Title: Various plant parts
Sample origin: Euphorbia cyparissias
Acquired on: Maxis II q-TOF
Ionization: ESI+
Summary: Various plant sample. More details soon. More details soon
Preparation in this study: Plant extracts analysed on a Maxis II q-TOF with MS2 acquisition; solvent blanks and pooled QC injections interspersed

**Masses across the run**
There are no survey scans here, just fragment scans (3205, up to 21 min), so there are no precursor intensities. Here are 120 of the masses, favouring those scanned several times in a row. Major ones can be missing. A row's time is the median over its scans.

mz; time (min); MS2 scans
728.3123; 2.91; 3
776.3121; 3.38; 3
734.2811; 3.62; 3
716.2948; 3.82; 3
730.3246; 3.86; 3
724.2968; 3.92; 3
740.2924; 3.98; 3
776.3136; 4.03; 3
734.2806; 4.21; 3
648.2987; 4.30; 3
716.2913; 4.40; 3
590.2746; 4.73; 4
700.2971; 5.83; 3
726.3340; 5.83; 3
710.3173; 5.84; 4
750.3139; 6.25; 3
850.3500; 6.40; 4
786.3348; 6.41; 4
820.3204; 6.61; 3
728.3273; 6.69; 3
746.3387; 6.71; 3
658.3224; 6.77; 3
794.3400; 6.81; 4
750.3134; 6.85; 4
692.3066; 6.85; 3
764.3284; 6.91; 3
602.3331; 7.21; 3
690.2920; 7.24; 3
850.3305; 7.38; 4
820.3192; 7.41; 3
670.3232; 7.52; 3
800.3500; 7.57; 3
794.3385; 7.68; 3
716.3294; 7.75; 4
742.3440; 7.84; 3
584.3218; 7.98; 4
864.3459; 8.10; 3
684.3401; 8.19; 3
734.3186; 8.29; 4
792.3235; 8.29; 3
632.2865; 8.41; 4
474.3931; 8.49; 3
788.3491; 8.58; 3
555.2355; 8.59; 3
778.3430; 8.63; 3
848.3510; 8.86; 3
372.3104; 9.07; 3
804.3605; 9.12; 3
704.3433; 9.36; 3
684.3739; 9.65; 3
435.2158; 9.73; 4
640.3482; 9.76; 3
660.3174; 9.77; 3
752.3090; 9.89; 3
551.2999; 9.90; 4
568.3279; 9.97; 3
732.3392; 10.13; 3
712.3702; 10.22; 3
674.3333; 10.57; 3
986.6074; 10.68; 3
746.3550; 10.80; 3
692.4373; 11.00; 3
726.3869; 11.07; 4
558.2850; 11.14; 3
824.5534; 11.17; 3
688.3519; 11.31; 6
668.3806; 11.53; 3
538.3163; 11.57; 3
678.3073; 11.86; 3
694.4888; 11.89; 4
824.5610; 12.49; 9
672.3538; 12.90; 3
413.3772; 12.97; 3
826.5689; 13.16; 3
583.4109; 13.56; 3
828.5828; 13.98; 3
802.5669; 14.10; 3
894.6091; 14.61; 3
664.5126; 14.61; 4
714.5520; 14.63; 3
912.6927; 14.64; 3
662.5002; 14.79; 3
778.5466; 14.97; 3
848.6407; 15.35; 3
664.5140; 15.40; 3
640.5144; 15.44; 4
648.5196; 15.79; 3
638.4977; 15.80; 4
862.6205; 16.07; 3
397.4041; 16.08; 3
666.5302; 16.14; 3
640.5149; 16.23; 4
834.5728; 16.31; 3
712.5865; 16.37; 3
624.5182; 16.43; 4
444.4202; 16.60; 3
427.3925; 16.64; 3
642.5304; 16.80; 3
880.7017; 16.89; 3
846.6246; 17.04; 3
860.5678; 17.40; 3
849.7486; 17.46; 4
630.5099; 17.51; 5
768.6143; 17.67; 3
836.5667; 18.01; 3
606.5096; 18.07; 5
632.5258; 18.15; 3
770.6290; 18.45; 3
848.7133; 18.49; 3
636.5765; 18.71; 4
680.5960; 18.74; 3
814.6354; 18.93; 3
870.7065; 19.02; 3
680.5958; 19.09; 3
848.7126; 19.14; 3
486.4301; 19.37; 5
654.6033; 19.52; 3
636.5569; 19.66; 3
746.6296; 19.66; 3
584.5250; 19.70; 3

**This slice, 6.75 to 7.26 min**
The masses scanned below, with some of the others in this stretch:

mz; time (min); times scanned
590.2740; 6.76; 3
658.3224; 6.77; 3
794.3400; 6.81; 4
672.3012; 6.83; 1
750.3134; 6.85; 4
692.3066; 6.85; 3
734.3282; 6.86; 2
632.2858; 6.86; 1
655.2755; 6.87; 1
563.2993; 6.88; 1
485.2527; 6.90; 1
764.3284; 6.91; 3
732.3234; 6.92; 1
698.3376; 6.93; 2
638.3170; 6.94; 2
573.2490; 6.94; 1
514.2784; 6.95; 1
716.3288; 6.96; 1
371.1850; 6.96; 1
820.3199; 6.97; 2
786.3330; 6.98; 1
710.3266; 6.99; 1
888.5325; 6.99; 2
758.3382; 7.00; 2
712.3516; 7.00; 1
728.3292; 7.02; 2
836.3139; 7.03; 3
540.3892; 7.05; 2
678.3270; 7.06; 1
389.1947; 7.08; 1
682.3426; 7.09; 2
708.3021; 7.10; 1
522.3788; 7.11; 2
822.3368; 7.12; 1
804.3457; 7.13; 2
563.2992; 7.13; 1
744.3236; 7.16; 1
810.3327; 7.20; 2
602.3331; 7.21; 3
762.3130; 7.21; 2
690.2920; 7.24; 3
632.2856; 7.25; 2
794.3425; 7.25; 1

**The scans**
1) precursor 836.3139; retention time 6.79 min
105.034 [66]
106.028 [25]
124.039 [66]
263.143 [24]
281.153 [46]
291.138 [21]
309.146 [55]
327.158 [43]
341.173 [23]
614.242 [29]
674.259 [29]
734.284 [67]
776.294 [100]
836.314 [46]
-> Losses from the precursor: C2H4O2 to 776.294, C6H10O5 to 674.259. No confident formula. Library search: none.

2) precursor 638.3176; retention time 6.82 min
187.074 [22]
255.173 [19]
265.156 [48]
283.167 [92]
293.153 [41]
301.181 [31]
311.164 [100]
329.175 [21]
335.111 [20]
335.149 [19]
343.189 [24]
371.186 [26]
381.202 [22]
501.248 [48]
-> Ion C32H48NO12+, likely [M+NH4]+ of C32H44O12; structure open. (p = 0.95).
Possible structures for C32H44O12 [M+NH4]+ (probability): C=C1C(OC(=O)C(C)C)C(OC(C)=O)C(=O)C(C)(C)C=CC(C)C(=O)C2(OC(C)=O)CC(C)C(OC(C)=O)C2C1OC(C)=O (0.08); C=C1C(OC(C)=O)C(OC(=O)C(C)C)C(=O)C(C)(C)C=CC(C)C(=O)C2(OC(C)=O)CC(C)C(OC(C)=O)C2C1OC(C)=O (0.08); none of these (0.84)
Fragment ions: 187.074: C12H11O2+; 255.173: C18H23O+; 283.167: C19H23O2+; 293.153: C20H21O2+; 301.181: C19H25O3+; 311.164: C20H23O3+; 329.175: C20H25O4+; 335.111: C17H19O7+; 335.149: C18H23O6+; 343.189: C21H27O4+; 371.186: C22H27O5+; 501.248: C28H37O8+

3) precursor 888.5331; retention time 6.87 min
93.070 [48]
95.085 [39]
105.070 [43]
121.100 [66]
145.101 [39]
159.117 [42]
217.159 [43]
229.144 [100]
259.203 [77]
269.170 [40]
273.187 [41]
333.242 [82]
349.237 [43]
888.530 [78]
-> Fragments with one fitting formula: 159.117 C12H15+, 105.070 C8H9+, 93.070 C7H9+. No confident formula. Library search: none.

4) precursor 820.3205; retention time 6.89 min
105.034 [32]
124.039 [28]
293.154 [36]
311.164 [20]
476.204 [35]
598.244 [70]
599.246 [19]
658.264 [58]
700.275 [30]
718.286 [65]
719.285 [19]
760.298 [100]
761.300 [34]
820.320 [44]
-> Ion C43H50NO15+, likely [M+H]+ of C43H49NO15; structure open. (p = 0.82).
Fragment ions: 105.034: C7H5O+; 124.039: C6H6NO2+; 293.154: C20H21O2+; 311.164: C20H23O3+; 598.244: C35H36NO8+; 658.264: C37H40NO10+; 700.275: C39H42NO11+; 718.286: C39H44NO12+; 760.298: C41H46NO13+ loss of C2H4O2; 820.320: precursor

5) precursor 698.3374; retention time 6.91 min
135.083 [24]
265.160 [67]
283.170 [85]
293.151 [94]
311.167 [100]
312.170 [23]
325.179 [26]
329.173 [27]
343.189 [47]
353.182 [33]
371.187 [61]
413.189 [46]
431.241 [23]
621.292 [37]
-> Ion formula C34H52NO14+; adduct and structure open. (p = 1.00).
Fragment ions: 265.160: C19H21O+; 283.170: C19H23O2+; 293.151: C20H21O2+; 325.179: C21H25O3+; 329.173: C20H25O4+; 343.189: C21H27O4+; 353.182: C15H29O9+; 371.187: C22H27O5+; 431.241: C25H35O6+; 621.292: C32H45O12+ loss of C2H7NO2

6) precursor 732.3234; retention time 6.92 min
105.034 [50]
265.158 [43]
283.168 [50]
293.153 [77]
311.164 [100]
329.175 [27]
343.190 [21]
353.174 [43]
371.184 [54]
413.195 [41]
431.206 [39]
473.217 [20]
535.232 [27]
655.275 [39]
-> Ion C37H50NO14+, likely [M+NH4]+ of C37H46O14; structure open. (p = 0.99).
Fragment ions: 105.034: C7H5O+; 265.158: C19H21O+; 283.168: C19H23O2+; 293.153: C20H21O2+; 311.164: C20H23O3+; 329.175: C20H25O4+; 343.190: C21H27O4+; 353.174: C22H25O4+; 371.184: C22H27O5+; 413.195: C24H29O6+; 431.206: C24H31O7+; 473.217: C26H33O8+; 535.232: C31H35O8+; 655.275: C35H43O12+ loss of C2H7NO2

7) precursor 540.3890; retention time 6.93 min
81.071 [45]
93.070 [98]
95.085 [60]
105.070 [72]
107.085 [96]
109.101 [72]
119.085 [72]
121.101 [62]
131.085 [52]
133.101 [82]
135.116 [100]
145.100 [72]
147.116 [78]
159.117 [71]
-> Ion C30H54NO7+, likely [M+NH4]+ of C30H50O7; structure open. (p = 0.90).
Fragment ions: 81.071: C6H9+; 93.070: C7H9+; 95.085: C7H11+; 105.070: C8H9+; 107.085: C8H11+; 109.101: C8H13+; 119.085: C9H11+; 121.101: C9H13+; 131.085: C10H11+; 133.101: C10H13+; 135.116: C10H15+; 145.100: C11H13+; 147.116: C11H15+; 159.117: C12H15+

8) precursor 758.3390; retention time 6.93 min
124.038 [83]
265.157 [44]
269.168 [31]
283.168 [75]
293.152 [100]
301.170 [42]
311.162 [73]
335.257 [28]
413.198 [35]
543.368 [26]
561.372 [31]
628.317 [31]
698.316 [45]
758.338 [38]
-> Ion C39H52NO14+, likely [M+H]+ of C39H51NO14; structure open. (p = 0.81).
Fragment ions: 124.038: C6H6NO2+; 265.157: C19H21O+; 283.168: C19H23O2+; 293.152: C20H21O2+; 311.162: C20H23O3+; 335.257: C21H35O3+; 698.316: C37H48NO12+ loss of C2H4O2; 758.338: precursor

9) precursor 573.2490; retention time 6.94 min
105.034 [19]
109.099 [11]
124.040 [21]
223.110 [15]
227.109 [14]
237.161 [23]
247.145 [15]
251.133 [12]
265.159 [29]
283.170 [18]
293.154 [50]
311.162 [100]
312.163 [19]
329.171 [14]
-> Ion formula C34H37O8+; adduct and structure open. This ion alone may not settle the call. (p = 0.93).
Fragment ions: 105.034: C7H5O+; 223.110: C16H15O+; 265.159: C19H21O+; 283.170: C19H23O2+; 293.154: C20H21O2+; 311.162: C20H23O3+

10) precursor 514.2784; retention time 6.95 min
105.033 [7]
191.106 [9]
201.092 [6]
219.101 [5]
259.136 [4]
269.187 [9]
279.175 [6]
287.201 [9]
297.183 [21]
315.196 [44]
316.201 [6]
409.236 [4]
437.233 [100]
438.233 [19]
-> Ion C29H40NO7+, likely [M+NH4]+ of C29H36O7; structure open. (p = 0.98).
Fragment ions: 105.033: C7H5O+; 191.106: C12H15O2+; 201.092: C13H13O2+; 219.101: C13H15O3+; 279.175: C20H23O+; 287.201: C19H27O2+; 297.183: C20H25O2+; 315.196: C20H27O3+; 409.236: C26H33O4+; 437.233: C27H33O5+ loss of C2H7NO2

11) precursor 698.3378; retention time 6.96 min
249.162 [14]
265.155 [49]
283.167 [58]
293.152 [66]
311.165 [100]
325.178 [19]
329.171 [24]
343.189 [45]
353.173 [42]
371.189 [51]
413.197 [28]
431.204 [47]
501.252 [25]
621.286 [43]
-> Ion formula C34H52NO14+; adduct and structure open. (p = 1.00).
Fragment ions: 249.162: C19H21+; 283.167: C19H23O2+; 293.152: C20H21O2+; 311.165: C20H23O3+; 325.178: C21H25O3+; 343.189: C21H27O4+; 353.173: C22H25O4+; 413.197: C24H29O6+; 431.204: C24H31O7+; 621.286: C32H45O12+ loss of C2H7NO2

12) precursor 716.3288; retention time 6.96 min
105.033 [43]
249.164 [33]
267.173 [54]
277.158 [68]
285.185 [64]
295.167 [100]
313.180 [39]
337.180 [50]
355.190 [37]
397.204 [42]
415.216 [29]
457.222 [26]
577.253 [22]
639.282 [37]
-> Ion formula C37H50NO13+; adduct and structure open. (p = 1.00).
Fragment ions: 105.033: C7H5O+; 249.164: C19H21+; 267.173: C19H23O+; 277.158: C20H21O+; 285.185: C19H25O2+; 295.167: C20H23O2+; 313.180: C20H25O3+; 337.180: C22H25O3+; 355.190: C22H27O4+; 415.216: C17H35O11+; 457.222: C26H33O7+; 577.253: C29H39NO11+•; 639.282: C35H43O11+ loss of C2H7NO2

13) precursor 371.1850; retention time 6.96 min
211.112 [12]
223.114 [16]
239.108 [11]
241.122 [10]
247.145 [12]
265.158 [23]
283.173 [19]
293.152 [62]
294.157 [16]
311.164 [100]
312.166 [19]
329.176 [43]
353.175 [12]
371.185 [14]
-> Ion formula C22H27O5+; adduct and structure open. (p = 1.00).
Fragment ions: 211.112: C15H15O+; 239.108: C16H15O2+; 241.122: C16H17O2+; 265.158: C19H21O+; 293.152: C20H21O2+ loss of C2H6O3; 311.164: C20H23O3+ loss of C2H4O2; 329.176: C20H25O4+ loss of C2H2O; 353.175: C22H25O4+ loss of H2O; 371.185: precursor

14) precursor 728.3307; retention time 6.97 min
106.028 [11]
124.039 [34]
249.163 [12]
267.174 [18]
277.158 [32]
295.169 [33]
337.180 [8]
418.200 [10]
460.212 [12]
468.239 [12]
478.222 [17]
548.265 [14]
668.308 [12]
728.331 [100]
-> Tentative composition C38H50NO13+. (p = 0.67).
Fragment ions: 106.028: C6H4NO+; 124.039: C6H6NO2+; 249.163: C19H21+; 267.174: C19H23O+; 277.158: C20H21O+; 295.169: C20H23O2+; 337.180: C22H25O3+; 418.200: C26H28NO4+; 460.212: C28H30NO5+; 468.239: C27H34NO6+; 478.222: C28H32NO6+; 548.265: C32H38NO7+; 668.308: C36H46NO11+ loss of C2H4O2; 728.331: precursor

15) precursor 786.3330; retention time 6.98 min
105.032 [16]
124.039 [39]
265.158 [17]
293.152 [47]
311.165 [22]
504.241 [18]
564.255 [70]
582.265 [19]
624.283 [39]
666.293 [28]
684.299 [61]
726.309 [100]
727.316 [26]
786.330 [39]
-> Ion C40H52NO15+, likely [M+H]+ of C40H51NO15; structure open. (p = 0.77).
Possible structures for C40H51NO15 [M+H]+ (probability): Euphodendrophane F, (rel)-, CC(=O)OCC1=CC2C(OC(C)=O)C(C)(OC(C)=O)CC2(OC(C)=O)C(=O)C(C)C=CC(C)(C)C(OC(=O)c2cccnc2)C(OC(C)=O)C1OC(=O)C(C)C (0.12); none of these (0.88)
Fragment ions: 105.032: C7H5O+; 124.039: C6H6NO2+; 265.158: C19H21O+; 293.152: C20H21O2+; 311.165: C20H23O3+; 582.265: C29H42O12+•; 624.283: C34H42NO10+; 666.293: C36H44NO11+; 684.299: C36H46NO12+; 726.309: C38H48NO13+ loss of C2H4O2; 727.316: C38H49NO13+•; 786.330: precursor

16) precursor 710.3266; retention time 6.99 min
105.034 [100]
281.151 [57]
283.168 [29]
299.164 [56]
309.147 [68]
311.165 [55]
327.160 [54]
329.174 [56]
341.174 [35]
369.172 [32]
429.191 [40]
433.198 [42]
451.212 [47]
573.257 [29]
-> Tentative composition C40H49NNaO9+. This ion alone may not settle the call. (p = 0.75).
Fragment ions: 105.034: C7H5O+; 281.151: C17H22NaO2+; 311.165: C20H23O3+; 327.160: C20H23O4+; 573.257: C36H38NaO5+

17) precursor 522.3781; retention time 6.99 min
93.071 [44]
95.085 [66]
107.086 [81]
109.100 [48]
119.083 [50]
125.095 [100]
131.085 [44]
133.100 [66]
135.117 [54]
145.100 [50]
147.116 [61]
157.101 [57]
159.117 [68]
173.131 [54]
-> Ion C30H52NO6+, likely [M+NH4]+ of C30H48O6; structure open. (p = 0.72).
Fragment ions: 93.071: C7H9+; 95.085: C7H11+; 107.086: C8H11+; 109.100: C8H13+; 125.095: C8H13O+; 131.085: C10H11+; 135.117: C10H15+; 145.100: C11H13+; 147.116: C11H15+; 157.101: C12H13+; 159.117: C12H15+; 173.131: C13H17+

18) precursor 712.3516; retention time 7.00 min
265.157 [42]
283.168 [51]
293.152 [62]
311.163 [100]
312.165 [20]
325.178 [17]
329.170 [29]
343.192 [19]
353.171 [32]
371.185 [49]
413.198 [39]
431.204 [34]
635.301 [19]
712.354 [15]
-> Tentative composition C35H54NO14+. (p = 0.71).
Fragment ions: 265.157: C19H21O+; 283.168: C19H23O2+; 293.152: C20H21O2+; 311.163: C20H23O3+; 325.178: C21H25O3+; 343.192: C21H27O4+; 371.185: C22H27O5+; 413.198: C24H29O6+; 431.204: C24H31O7+; 635.301: C33H47O12+ loss of C2H7NO2; 712.354: precursor

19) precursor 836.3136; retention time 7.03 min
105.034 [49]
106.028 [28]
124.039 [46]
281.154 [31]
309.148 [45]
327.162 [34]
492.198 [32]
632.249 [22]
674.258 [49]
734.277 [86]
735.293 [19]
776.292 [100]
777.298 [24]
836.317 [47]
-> Losses from the precursor: C2H4O2 to 776.292, C6H10O5 to 674.258. No confident formula. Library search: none.

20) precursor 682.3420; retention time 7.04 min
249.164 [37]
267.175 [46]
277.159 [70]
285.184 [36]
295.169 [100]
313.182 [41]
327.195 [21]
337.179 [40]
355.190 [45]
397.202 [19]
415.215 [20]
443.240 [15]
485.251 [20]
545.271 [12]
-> Ion C34H52NO13+, likely [M+NH4]+ of C34H48O13; structure open. (p = 0.98).
Fragment ions: 249.164: C19H21+; 267.175: C19H23O+; 277.159: C20H21O+; 285.184: C19H25O2+; 295.169: C20H23O2+; 313.182: C20H25O3+; 327.195: C21H27O3+; 337.179: C22H25O3+; 355.190: C22H27O4+; 397.202: C24H29O5+; 415.215: C17H35O11+; 443.240: C26H35O6+; 485.251: C28H37O7+; 545.271: C30H41O9+

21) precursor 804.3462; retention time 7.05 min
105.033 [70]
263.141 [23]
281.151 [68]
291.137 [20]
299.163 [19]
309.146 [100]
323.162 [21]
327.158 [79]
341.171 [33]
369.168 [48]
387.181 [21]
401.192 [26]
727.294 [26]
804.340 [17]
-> Ion formula C40H54NO16+; adduct and structure open. (p = 0.99).
Fragment ions: 105.033: C7H5O+; 291.137: C20H19O2+; 299.163: C19H23O3+; 323.162: C21H23O3+; 327.158: C20H23O4+; 369.168: C22H25O5+; 387.181: C22H27O6+; 401.192: C30H25O+; 727.294: C38H47O14+ loss of C2H7NO2; 804.340: precursor

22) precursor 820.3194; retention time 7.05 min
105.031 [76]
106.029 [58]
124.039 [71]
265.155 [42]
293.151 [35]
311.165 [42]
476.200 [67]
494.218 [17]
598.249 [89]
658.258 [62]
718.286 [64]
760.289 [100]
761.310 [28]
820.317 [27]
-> Ion C43H50NO15+, likely [M+H]+ of C43H49NO15; structure open. (p = 0.79).
Fragment ions: 106.029: C6H4NO+; 124.039: C6H6NO2+; 311.165: C20H23O3+; 476.200: C17H34NO14+; 494.218: C28H32NO7+; 598.249: C28H40NO13+; 718.286: C39H44NO12+; 761.310: C41H47NO13+•; 820.317: precursor

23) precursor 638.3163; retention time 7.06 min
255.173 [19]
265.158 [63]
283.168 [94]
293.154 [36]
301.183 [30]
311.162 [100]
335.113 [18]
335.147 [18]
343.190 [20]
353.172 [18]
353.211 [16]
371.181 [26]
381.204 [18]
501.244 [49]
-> Ion formula C32H48NO12+; adduct and structure open. (p = 0.99).
Fragment ions: 255.173: C18H23O+; 265.158: C19H21O+; 283.168: C19H23O2+; 293.154: C20H21O2+; 301.183: C22H23N+•; 311.162: C20H23O3+; 335.113: C17H19O7+; 335.147: C18H23O6+; 343.190: C21H27O4+; 353.172: C22H25O4+; 353.211: C23H29O3+; 381.204: C24H29O4+; 501.244: C28H37O8+

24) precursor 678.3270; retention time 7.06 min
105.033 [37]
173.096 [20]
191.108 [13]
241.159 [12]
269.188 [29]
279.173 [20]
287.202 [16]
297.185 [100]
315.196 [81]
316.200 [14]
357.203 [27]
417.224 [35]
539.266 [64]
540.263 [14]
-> Ion C38H48NO10+, likely [M+NH4]+ of C38H44O10; structure open. (p = 0.98).
Fragment ions: 105.033: C7H5O+; 173.096: C12H13O+; 191.108: C12H15O2+; 241.159: C17H21O+; 269.188: C19H25O+; 279.173: C20H23O+; 287.202: C19H27O2+; 297.185: C20H25O2+; 315.196: C20H27O3+; 357.203: C22H29O4+; 417.224: C24H33O6+; 539.266: C31H39O8+; 540.263: C30H38NO8+

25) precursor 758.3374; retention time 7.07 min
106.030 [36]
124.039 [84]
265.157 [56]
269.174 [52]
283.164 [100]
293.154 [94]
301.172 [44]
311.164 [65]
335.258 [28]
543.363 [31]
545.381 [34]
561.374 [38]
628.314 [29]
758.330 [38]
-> Ion C39H52NO14+, likely [M+H]+ of C39H51NO14; structure open. (p = 0.80).
Fragment ions: 106.030: C6H4NO+; 124.039: C6H6NO2+; 265.157: C19H21O+; 269.174: C15H25O4+; 293.154: C20H21O2+; 311.164: C20H23O3+; 335.258: C21H35O3+; 628.314: C34H46NO10+; 758.330: precursor

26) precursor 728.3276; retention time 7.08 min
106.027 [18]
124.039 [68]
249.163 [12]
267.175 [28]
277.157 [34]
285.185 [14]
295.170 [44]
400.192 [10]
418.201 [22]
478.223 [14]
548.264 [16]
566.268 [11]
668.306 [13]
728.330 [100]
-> Tentative composition C38H50NO13+. (p = 0.67).
Fragment ions: 124.039: C6H6NO2+; 249.163: C19H21+; 267.175: C19H23O+; 277.157: C20H21O+; 285.185: C19H25O2+; 295.170: C20H23O2+; 400.192: C26H26NO3+; 418.201: C26H28NO4+; 478.223: C28H32NO6+; 548.264: C32H38NO7+; 668.306: C36H46NO11+ loss of C2H4O2; 728.330: precursor

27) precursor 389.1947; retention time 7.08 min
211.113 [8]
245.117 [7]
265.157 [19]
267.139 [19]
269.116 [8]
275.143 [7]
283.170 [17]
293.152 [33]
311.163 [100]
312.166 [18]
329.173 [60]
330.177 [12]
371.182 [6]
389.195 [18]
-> Ion C22H29O6+, likely [M+H]+ of C22H28O6; structure open. (p = 0.92). Likely class: Prenol lipids.
Fragment ions: 211.113: C15H15O+; 245.117: C15H17O3+; 265.157: C19H21O+; 267.139: C18H19O2+; 269.116: C17H17O3+; 275.143: C20H19O+; 283.170: C19H23O2+; 293.152: C20H21O2+; 311.163: C20H23O3+ loss of C2H6O3; 329.173: C20H25O4+ loss of C2H4O2; 389.195: precursor

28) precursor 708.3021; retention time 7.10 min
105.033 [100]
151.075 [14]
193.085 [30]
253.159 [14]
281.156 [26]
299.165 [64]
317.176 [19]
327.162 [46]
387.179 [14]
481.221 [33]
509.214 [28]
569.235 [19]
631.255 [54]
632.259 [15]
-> Ion formula C38H46NO12+; adduct and structure open. (p = 0.97).
Fragment ions: 105.033: C7H5O+; 151.075: C9H11O2+; 193.085: C11H13O3+; 253.159: C18H21O+; 281.156: C19H21O2+; 299.165: C19H23O3+; 317.176: C19H25O4+; 327.162: C23H21NO+•; 387.179: C22H27O6+; 481.221: C28H33O7+; 509.214: C29H33O8+; 569.235: C31H37O10+; 631.255: C36H39O10+ loss of C2H7NO2

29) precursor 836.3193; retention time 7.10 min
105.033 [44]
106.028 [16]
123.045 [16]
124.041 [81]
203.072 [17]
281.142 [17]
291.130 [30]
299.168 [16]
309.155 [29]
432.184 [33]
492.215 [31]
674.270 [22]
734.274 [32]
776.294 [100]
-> Losses from the precursor: C6H10O5 to 674.270. Fragments with one fitting formula: 123.045 C7H7O2+. No confident formula. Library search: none.

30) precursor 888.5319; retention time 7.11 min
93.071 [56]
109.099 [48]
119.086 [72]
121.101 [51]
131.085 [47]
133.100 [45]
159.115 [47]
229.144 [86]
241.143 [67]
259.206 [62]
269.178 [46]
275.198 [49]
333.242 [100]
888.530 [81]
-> Fragments with one fitting formula: 131.085 C10H11+, 121.101 C9H13+, 119.086 C9H11+, 93.071 C7H9+. No confident formula. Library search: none. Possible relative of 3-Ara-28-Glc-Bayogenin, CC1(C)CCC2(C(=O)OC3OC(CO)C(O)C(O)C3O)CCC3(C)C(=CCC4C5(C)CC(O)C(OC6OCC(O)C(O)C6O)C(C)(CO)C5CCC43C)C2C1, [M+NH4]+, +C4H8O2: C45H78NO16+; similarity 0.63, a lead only.

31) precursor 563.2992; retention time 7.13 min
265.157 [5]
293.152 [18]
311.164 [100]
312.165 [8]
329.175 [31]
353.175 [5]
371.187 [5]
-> Tentative composition C34H43O7+. (p = 0.87).
Fragment ions: 265.157: C19H21O+; 293.152: C20H21O2+; 311.164: C20H23O3+; 329.175: C20H25O4+; 353.175: C22H25O4+; 371.187: C22H27O5+

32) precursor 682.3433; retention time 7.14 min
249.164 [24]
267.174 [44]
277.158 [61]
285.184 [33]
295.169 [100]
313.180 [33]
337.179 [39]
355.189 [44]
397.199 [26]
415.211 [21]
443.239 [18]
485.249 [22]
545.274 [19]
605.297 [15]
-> Ion formula C34H52NO13+; adduct and structure open. (p = 1.00).
Fragment ions: 249.164: C19H21+; 267.174: C19H23O+; 277.158: C20H21O+; 285.184: C19H25O2+; 295.169: C20H23O2+; 313.180: C20H25O3+; 337.179: C22H25O3+; 355.189: C22H27O4+; 397.199: C24H29O5+; 415.211: C24H31O6+; 443.239: C26H35O6+; 545.274: C30H41O9+; 605.297: C32H45O11+ loss of C2H7NO2

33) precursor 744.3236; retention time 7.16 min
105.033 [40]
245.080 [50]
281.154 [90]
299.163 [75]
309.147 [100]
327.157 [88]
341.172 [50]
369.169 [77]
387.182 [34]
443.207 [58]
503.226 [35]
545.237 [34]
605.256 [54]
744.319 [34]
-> Tentative composition C38H50NO14+. (p = 0.59).
Fragment ions: 105.033: C7H5O+; 245.080: C14H13O4+; 281.154: C19H21O2+; 299.163: C19H23O3+; 309.147: C20H21O3+; 327.157: C20H23O4+; 369.169: C22H25O5+; 387.182: C22H27O6+; 443.207: C25H31O7+; 503.226: C27H35O9+; 545.237: C29H37O10+; 605.256: C31H41O12+; 744.319: precursor

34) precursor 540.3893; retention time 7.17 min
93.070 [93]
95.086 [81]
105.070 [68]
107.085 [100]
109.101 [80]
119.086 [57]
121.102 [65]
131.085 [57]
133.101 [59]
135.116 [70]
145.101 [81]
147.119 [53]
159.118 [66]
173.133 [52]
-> Ion C30H54NO7+, likely [M+NH4]+ of C30H50O7; structure open. (p = 0.90).
Fragment ions: 93.070: C7H9+; 95.086: C7H11+; 105.070: C8H9+; 107.085: C8H11+; 109.101: C8H13+; 119.086: C9H11+; 121.102: C9H13+; 131.085: C10H11+; 133.101: C10H13+; 135.116: C10H15+; 145.101: C11H13+; 159.118: C12H15+; 173.133: C13H17+

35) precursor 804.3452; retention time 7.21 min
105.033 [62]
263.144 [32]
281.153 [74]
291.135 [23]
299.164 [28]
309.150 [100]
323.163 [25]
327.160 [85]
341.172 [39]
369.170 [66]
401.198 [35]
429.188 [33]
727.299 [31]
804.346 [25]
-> Ion formula C40H54NO16+; adduct and structure open. (p = 0.99).
Fragment ions: 105.033: C7H5O+; 263.144: C19H19O+; 281.153: C19H21O2+; 299.164: C19H23O3+; 309.150: C20H21O3+; 323.163: C21H23O3+; 327.160: C20H23O4+; 341.172: C21H25O4+; 369.170: C22H25O5+; 401.198: C23H29O6+; 727.299: C38H47O14+ loss of C2H7NO2; 804.346: precursor

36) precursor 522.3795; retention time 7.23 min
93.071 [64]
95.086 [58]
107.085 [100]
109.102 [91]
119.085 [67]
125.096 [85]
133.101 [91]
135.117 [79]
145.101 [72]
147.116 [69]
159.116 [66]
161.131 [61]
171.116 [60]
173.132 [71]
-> Ion formula C30H52NO6+; adduct and structure open. (p = 1.00).
Fragment ions: 93.071: C7H9+; 95.086: C7H11+; 107.085: C8H11+; 109.102: C8H13+; 119.085: C9H11+; 125.096: C8H13O+; 133.101: C10H13+; 135.117: C10H15+; 145.101: C11H13+; 147.116: C11H15+; 159.116: C12H15+; 171.116: C13H15+; 173.132: C13H17+

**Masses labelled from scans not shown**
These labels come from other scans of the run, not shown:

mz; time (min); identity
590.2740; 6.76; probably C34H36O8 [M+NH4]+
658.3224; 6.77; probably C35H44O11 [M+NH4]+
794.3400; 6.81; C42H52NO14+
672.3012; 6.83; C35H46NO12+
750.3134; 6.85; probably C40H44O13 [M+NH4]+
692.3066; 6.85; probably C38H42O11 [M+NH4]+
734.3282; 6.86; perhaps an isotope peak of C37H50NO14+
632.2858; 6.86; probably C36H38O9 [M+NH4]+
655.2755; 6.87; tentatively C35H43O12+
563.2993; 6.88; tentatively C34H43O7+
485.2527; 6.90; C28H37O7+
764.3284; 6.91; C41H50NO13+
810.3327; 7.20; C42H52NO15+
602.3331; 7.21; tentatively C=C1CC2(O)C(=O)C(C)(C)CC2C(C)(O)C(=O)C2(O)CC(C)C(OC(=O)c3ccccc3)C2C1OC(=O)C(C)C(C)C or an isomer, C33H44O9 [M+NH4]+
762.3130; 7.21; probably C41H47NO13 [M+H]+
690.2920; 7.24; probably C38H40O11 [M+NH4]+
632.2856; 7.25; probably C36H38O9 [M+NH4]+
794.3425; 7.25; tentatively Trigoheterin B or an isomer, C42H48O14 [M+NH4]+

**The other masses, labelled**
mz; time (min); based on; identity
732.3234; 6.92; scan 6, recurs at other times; probably C37H46O14 [M+NH4]+ (perhaps background, or a peak's tail)
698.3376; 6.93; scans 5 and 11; C34H52NO14+
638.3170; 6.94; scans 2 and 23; probably C32H44O12 [M+NH4]+
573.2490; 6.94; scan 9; probably C34H37O8+
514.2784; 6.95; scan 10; probably C29H36O7 [M+NH4]+
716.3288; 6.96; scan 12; C37H50NO13+
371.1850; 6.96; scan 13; C22H27O5+
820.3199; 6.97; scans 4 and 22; probably C43H49NO15 [M+H]+
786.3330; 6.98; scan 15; probably C40H51NO15 [M+H]+
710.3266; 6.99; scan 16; tentatively C40H49NNaO9+
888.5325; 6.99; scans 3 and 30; unknown
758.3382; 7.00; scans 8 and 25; probably C39H51NO14 [M+H]+
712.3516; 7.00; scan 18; tentatively C35H54NO14+
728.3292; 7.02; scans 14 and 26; tentatively C38H50NO13+
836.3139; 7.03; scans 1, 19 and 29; unknown
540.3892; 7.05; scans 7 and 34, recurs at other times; probably C30H50O7 [M+NH4]+ (perhaps background, or a peak's tail)
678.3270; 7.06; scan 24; probably C38H44O10 [M+NH4]+
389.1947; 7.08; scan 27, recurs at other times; probably C22H28O6 [M+H]+ (perhaps background, or a peak's tail)
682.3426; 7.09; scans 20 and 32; probably C34H48O13 [M+NH4]+
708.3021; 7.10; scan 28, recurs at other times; C38H46NO12+ (perhaps background, or a peak's tail)
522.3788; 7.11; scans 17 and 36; probably C30H48O6 [M+NH4]+
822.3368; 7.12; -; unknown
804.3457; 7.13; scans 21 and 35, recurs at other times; C40H54NO16+ (perhaps background, or a peak's tail)
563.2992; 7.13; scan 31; tentatively C34H43O7+
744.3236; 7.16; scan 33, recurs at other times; tentatively C38H50NO14+ (perhaps background, or a peak's tail)